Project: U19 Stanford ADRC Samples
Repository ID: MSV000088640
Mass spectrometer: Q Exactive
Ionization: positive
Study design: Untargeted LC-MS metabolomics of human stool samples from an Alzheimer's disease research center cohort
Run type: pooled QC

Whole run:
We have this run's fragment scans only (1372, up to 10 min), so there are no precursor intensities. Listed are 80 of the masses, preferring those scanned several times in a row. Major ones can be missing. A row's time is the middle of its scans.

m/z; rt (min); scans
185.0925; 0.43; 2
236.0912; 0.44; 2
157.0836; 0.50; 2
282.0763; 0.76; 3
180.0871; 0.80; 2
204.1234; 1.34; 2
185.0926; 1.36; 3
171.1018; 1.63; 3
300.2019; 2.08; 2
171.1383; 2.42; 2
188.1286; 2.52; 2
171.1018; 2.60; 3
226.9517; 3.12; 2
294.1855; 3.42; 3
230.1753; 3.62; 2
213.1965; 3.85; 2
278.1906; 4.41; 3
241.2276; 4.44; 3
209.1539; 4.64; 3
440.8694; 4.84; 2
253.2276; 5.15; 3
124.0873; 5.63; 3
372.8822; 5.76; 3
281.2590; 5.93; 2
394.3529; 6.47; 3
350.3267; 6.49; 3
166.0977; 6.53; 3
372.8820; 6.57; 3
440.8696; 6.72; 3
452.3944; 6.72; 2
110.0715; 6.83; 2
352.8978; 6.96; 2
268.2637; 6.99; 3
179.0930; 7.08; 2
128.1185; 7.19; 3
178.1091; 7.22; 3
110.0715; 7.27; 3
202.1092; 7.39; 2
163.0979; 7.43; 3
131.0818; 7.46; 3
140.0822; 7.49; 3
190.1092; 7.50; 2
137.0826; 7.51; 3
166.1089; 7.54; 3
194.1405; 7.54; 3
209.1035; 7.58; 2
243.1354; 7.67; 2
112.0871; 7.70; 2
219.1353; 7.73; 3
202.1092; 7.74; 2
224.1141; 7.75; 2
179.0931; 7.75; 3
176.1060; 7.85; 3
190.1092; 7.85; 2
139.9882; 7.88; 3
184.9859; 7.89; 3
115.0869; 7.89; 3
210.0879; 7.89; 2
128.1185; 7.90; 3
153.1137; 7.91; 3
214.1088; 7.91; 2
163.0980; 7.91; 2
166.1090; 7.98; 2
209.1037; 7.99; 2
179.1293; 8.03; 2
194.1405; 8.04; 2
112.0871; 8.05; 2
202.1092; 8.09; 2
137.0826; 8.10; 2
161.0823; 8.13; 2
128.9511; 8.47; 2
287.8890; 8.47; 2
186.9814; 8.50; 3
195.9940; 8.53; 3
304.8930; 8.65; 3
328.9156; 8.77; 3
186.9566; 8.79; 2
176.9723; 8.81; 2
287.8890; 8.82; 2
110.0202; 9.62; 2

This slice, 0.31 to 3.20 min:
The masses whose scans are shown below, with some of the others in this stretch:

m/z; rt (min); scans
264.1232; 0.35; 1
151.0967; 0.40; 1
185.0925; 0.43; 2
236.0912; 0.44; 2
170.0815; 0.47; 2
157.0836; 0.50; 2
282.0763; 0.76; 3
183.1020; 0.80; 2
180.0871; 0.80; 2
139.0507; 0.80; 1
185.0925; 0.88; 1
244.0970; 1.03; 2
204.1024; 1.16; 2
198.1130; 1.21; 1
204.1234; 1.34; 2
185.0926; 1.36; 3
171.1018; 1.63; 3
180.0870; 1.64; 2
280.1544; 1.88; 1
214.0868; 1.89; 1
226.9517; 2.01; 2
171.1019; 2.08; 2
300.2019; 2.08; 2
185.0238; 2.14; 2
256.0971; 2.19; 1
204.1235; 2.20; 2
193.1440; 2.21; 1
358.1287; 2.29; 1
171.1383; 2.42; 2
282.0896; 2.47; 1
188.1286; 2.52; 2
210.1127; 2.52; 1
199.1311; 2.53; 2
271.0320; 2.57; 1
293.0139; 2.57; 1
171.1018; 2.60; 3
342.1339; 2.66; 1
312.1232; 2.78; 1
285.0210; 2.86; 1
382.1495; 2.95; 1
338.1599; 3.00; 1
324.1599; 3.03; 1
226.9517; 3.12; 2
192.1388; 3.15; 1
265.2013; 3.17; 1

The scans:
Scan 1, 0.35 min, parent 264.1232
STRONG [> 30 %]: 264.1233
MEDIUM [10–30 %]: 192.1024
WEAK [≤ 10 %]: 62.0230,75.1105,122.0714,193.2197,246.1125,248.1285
Tentative composition C14H18NO4+.
Chance of each structure for C14H17NO4 [M+H]+: Cc1cc2c(c(=O)n1CCC(=O)O)C=CC(C)(C)O2 0.13; not listed 0.87
Peak assignments: 62.0230 = CH4NO2+; 192.1024 = C11H14NO2+ (loss of C3H4O2); 246.1125 = C14H16NO3+ (loss of H2O); 264.1233 = precursor

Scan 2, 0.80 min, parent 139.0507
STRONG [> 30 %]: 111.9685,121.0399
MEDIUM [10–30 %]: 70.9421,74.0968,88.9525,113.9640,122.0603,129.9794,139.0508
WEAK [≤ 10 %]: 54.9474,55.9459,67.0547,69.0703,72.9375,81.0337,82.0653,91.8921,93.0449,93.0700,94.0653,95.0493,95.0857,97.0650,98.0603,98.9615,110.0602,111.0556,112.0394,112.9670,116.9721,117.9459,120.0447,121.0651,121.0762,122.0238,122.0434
Likely formula C6H6N2O2 ([M+H]+, ion C6H7N2O2+).

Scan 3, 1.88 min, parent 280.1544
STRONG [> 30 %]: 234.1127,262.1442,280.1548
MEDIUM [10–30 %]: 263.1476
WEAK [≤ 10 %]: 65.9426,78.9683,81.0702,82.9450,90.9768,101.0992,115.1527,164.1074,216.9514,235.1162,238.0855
The ion is C15H22NO4+. This scan alone may not settle the call.
Peak assignments: 164.1074 = C10H14NO+; 234.1127 = C13H16NO3+ (loss of C2H6O); 262.1442 = C15H20NO3+ (loss of H2O); 280.1548 = precursor

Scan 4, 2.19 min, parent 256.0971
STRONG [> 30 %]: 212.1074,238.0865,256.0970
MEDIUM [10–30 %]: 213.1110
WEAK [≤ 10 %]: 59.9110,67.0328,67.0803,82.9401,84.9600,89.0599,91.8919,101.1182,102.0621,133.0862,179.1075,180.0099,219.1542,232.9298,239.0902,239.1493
Likely formula C15H13NO3 ([M+H]+, ion C15H14NO3+).
Peak assignments: 212.1074 = C14H14NO+ (loss of CO2); 238.0865 = C15H12NO2+ (loss of H2O); 256.0970 = precursor

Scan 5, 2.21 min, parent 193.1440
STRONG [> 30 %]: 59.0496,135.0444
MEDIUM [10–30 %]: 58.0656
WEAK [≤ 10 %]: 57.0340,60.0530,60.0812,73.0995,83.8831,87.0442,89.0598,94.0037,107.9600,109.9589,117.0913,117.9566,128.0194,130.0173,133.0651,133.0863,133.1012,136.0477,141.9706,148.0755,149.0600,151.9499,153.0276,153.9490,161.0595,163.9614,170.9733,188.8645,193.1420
Likely formula C9H20O4 ([M+H]+, ion C9H21O4+). Likely class: Organooxygen compounds.
Chance of each structure for C9H20O4 [M+H]+: 2-[2-(2-hydroxypropoxy)propoxy]propan-1-ol, CC(O)COC(C)COC(C)CO 0.34; 3-[3-(3-hydroxypropoxy)propoxy]propan-1-ol, OCCCOCCCOCCCO 0.28; 1-[2-(2-hydroxypropoxy)propoxy]propan-2-ol, CC(O)COCC(C)OCC(C)O 0.05; not listed 0.33
Peak assignments: 57.0340 = C3H5O+; 59.0496 = C3H7O+; 89.0598 = C4H9O2+; 193.1420 = precursor

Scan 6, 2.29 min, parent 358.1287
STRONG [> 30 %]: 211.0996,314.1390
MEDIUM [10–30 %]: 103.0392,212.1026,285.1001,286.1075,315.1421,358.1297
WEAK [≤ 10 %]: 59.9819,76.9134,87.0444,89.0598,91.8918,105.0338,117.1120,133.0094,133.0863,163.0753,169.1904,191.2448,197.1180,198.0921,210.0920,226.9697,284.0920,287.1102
Best formula C19H19NO6 as [M+H]+; not identified further.
Peak assignments: 87.0444 = C4H7O2+; 89.0598 = C4H9O2+; 103.0392 = C4H7O3+; 163.0753 = C10H11O2+; 210.0920 = C14H12NO+; 211.0996 = C14H13NO+•; 285.1001 = C16H15NO4+•; 286.1075 = C16H16NO4+ (loss of C3H4O2); 314.1390 = C18H20NO4+ (loss of CO2); 358.1297 = precursor

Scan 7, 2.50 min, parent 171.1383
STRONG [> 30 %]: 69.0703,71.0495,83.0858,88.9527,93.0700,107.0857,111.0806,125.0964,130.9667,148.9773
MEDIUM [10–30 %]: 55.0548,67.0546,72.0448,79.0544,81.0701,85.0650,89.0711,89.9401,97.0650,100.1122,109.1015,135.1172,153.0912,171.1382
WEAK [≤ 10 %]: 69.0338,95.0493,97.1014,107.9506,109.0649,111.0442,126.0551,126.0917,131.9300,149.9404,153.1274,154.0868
Likely formula C10H18O2 ([M+H]+, ion C10H19O2+).
Peak assignments: 55.0548 = C4H7+; 67.0546 = C5H7+; 69.0338 = C4H5O+; 69.0703 = C5H9+; 71.0495 = C4H7O+; 79.0544 = C6H7+; 81.0701 = C6H9+ (loss of C4H10O2); 83.0858 = C6H11+ (loss of C4H8O2); 85.0650 = C5H9O+ (loss of C5H10O); 93.0700 = C7H9+; 97.0650 = C6H9O+ (loss of C4H10O); 97.1014 = C7H13+ (loss of C3H6O2); 107.0857 = C8H11+; 109.0649 = C7H9O+; 109.1015 = C8H13+ (loss of C2H6O2); 111.0806 = C7H11O+ (loss of C3H8O); 125.0964 = C8H13O+ (loss of C2H6O); 135.1172 = C10H15+ (loss of 2 H2O); 153.1274 = C10H17O+ (loss of H2O); 171.1382 = precursor

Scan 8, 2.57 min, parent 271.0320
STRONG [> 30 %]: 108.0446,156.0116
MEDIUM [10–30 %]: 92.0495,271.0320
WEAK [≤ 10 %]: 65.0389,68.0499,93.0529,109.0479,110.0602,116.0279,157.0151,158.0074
Level 2: sulfamethizole | C9H10N4O2S2 | [M+H]+ | Cc1nnc(NS(=O)(=O)c2ccc(N)cc2)s1. Class: Benzenoids > Benzene and substituted derivatives.
Peak assignments: 92.0495 = C6H6N+; 108.0446 = C6H6NO+; 116.0279 = C3H6N3S+; 156.0116 = C6H6NO2S+; 271.0320 = precursor

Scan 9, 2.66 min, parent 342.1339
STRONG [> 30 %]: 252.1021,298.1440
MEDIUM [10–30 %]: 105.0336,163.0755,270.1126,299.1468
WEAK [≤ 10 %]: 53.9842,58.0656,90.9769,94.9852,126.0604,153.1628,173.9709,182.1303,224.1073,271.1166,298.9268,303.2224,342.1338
Tentative composition C19H20NO5+.
Peak assignments: 58.0656 = C3H8N+; 105.0336 = C7H5O+; 163.0755 = C10H11O2+; 224.1073 = C15H14NO+; 252.1021 = C16H14NO2+ (loss of C3H6O3); 270.1126 = C16H16NO3+ (loss of C3H4O2); 298.1440 = C18H20NO3+ (loss of CO2); 342.1338 = precursor

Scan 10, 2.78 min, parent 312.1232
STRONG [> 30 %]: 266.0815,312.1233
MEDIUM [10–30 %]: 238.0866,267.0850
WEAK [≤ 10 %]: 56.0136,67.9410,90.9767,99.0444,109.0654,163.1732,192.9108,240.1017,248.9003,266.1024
Likely formula C18H17NO4 ([M+H]+, ion C18H18NO4+).
Peak assignments: 109.0654 = C7H9O+; 238.0866 = C15H12NO2+ (loss of C3H6O2); 266.0815 = C16H12NO3+ (loss of C2H6O); 312.1233 = precursor

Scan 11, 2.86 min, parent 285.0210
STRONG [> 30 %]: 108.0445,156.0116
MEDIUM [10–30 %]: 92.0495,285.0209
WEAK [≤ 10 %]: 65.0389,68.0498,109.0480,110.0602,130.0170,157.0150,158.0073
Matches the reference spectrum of Sulfachloropyridazine. Formula C10H9ClN4O2S, ion [M+H]+, structure Nc1ccc(S(=O)(=O)Nc2ccc(Cl)nn2)cc1. The isomer Sulfaclozine (Nc1ccc(S(=O)(=O)Nc2cncc(Cl)n2)cc1) fits about as well. (Benzene and substituted derivatives).
Peak assignments: 65.0389 = C5H5+; 68.0498 = C4H6N+; 92.0495 = C6H6N+; 108.0445 = C6H6NO+; 110.0602 = C6H8NO+; 130.0170 = C4H5ClN3+; 156.0116 = C6H6NO2S+; 285.0209 = precursor

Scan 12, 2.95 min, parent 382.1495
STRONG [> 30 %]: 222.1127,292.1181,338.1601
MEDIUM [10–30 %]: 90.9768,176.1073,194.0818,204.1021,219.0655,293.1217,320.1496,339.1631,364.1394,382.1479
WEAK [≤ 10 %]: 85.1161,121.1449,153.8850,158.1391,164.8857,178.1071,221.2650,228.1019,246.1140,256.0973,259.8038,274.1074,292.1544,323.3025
Likely formula C18H23NO8 ([M+H]+, ion C18H24NO8+).
Peak assignments: 176.1073 = C11H14NO+; 178.1071 = C7H16NO4+; 194.0818 = C10H12NO3+; 204.1021 = C12H14NO2+; 219.0655 = C12H11O4+; 222.1127 = C12H16NO3+; 228.1019 = C14H14NO2+; 256.0973 = C15H14NO3+; 274.1074 = C15H16NO4+; 292.1181 = C15H18NO5+ (loss of C3H6O3); 292.1544 = C16H22NO4+ (loss of C2H2O4); 320.1496 = C17H22NO5+ (loss of CH2O3); 338.1601 = C17H24NO6+ (loss of CO2); 364.1394 = C18H22NO7+ (loss of H2O); 382.1479 = precursor

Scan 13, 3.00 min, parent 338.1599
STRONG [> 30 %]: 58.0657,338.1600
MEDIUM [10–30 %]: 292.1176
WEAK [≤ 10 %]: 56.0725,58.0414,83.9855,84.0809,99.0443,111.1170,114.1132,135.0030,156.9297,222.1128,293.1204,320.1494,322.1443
Tentative composition C17H24NO6+.
Peak assignments: 58.0657 = C3H8N+; 84.0809 = C5H10N+; 99.0443 = C5H7O2+; 111.1170 = C8H15+; 222.1128 = C12H16NO3+; 292.1176 = C15H18NO5+ (loss of C2H6O); 320.1494 = C17H22NO5+ (loss of H2O); 338.1600 = precursor

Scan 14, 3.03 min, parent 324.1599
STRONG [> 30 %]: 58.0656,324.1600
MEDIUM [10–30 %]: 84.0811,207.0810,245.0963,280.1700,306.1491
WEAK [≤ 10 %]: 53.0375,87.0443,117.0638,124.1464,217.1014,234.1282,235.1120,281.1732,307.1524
Likely formula C20H21NO3 ([M+H]+, ion C20H22NO3+).
Chance of each structure for C20H21NO3 [M+H]+: CN(C)CCC=C1c2ccccc2COc2ccc(C(=O)O)cc21 0.40; not listed 0.60
Peak assignments: 58.0656 = C3H8N+; 84.0811 = C5H10N+; 207.0810 = C15H11O+; 217.1014 = C17H13+; 234.1282 = C17H16N+ (loss of C3H6O3); 235.1120 = C17H15O+ (loss of C3H7NO2); 245.0963 = C18H13O+; 280.1700 = C19H22NO+ (loss of CO2); 306.1491 = C20H20NO2+ (loss of H2O); 324.1600 = precursor

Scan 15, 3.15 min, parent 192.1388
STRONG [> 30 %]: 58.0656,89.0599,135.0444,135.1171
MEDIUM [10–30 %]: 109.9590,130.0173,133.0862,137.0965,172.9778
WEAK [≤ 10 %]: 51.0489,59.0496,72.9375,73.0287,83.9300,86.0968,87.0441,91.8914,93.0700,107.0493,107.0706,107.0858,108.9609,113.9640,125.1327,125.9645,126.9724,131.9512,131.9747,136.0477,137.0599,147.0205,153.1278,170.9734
Small ions: 137.0965 C9H13O+, 135.1171 C10H15+, 125.1327 C9H17+, 107.0858 C8H11+, 107.0493 C7H7O+, 93.0700 C7H9+, 86.0968 C5H12N+, 58.0656 C3H8N+.

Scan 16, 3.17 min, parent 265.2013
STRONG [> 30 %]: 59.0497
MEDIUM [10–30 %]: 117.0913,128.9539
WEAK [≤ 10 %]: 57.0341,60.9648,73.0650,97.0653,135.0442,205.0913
Likely formula C13H28O5 ([M+H]+, ion C13H29O5+). Likely class: Organooxygen compounds.
Chance of each structure for C13H28O5 [M+H]+: COCC(C)OCC(C)OCC(C)OCC(C)O 0.09; 2-[2-[2-(2-methoxypropoxy)propoxy]propoxy]propan-1-ol, COC(C)COC(C)COC(C)COC(C)CO 0.08; not listed 0.83
Peak assignments: 57.0341 = C3H5O+; 59.0497 = C3H7O+; 73.0650 = C4H9O+; 97.0653 = C6H9O+; 117.0913 = C6H13O2+

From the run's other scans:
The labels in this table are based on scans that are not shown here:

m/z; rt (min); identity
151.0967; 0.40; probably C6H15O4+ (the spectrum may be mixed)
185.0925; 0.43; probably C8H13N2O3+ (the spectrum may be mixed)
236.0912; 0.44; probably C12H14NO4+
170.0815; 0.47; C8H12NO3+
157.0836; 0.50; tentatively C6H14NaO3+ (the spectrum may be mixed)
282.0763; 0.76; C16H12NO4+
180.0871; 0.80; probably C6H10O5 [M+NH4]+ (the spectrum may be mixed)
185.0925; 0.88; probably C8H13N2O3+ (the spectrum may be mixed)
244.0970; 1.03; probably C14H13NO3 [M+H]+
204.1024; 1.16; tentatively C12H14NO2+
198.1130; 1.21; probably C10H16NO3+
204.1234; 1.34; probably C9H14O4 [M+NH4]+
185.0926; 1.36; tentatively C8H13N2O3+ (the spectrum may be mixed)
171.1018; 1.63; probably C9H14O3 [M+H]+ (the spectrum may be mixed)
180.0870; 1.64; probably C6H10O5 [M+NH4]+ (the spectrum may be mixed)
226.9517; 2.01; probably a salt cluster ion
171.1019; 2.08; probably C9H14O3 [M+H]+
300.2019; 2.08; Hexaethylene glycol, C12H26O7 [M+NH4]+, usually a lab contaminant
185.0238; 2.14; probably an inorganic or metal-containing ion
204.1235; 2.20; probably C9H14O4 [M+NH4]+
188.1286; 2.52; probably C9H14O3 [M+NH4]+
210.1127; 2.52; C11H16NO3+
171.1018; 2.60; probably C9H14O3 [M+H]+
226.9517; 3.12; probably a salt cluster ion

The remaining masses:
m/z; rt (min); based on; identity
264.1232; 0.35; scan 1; tentatively C14H18NO4+
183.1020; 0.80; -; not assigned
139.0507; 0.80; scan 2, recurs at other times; probably C6H6N2O2 [M+H]+ (perhaps background, or a peak's tail)
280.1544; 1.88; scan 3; probably C15H22NO4+
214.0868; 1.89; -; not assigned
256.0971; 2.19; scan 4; probably C15H13NO3 [M+H]+
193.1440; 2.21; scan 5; probably C9H20O4 [M+H]+
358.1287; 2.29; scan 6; probably C19H19NO6 [M+H]+
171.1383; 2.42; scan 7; probably C10H18O2 [M+H]+
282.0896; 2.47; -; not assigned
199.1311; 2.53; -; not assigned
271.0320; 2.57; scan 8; putatively sulfamethizole, C9H10N4O2S2 [M+H]+, often an added standard
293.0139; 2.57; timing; probably [M+Na]+ of the molecule that gives 271.0320 (putatively sulfamethizole), often an added standard
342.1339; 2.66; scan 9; tentatively C19H20NO5+
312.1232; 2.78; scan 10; probably C18H17NO4 [M+H]+
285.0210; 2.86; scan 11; putatively Sulfachloropyridazine or an isomer, C10H9ClN4O2S [M+H]+, often an added standard
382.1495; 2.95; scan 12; probably C18H23NO8 [M+H]+
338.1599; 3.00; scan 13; tentatively C17H24NO6+
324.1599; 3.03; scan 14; probably C20H21NO3 [M+H]+
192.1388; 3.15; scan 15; not assigned
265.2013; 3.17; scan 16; probably C13H28O5 [M+H]+

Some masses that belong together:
- At 2.57 min, 2 masses probably come from one molecule, putatively sulfamethizole (C9H10N4O2S2), often an added standard: 271.0320 [M+H]+ and 293.0139 [M+Na]+.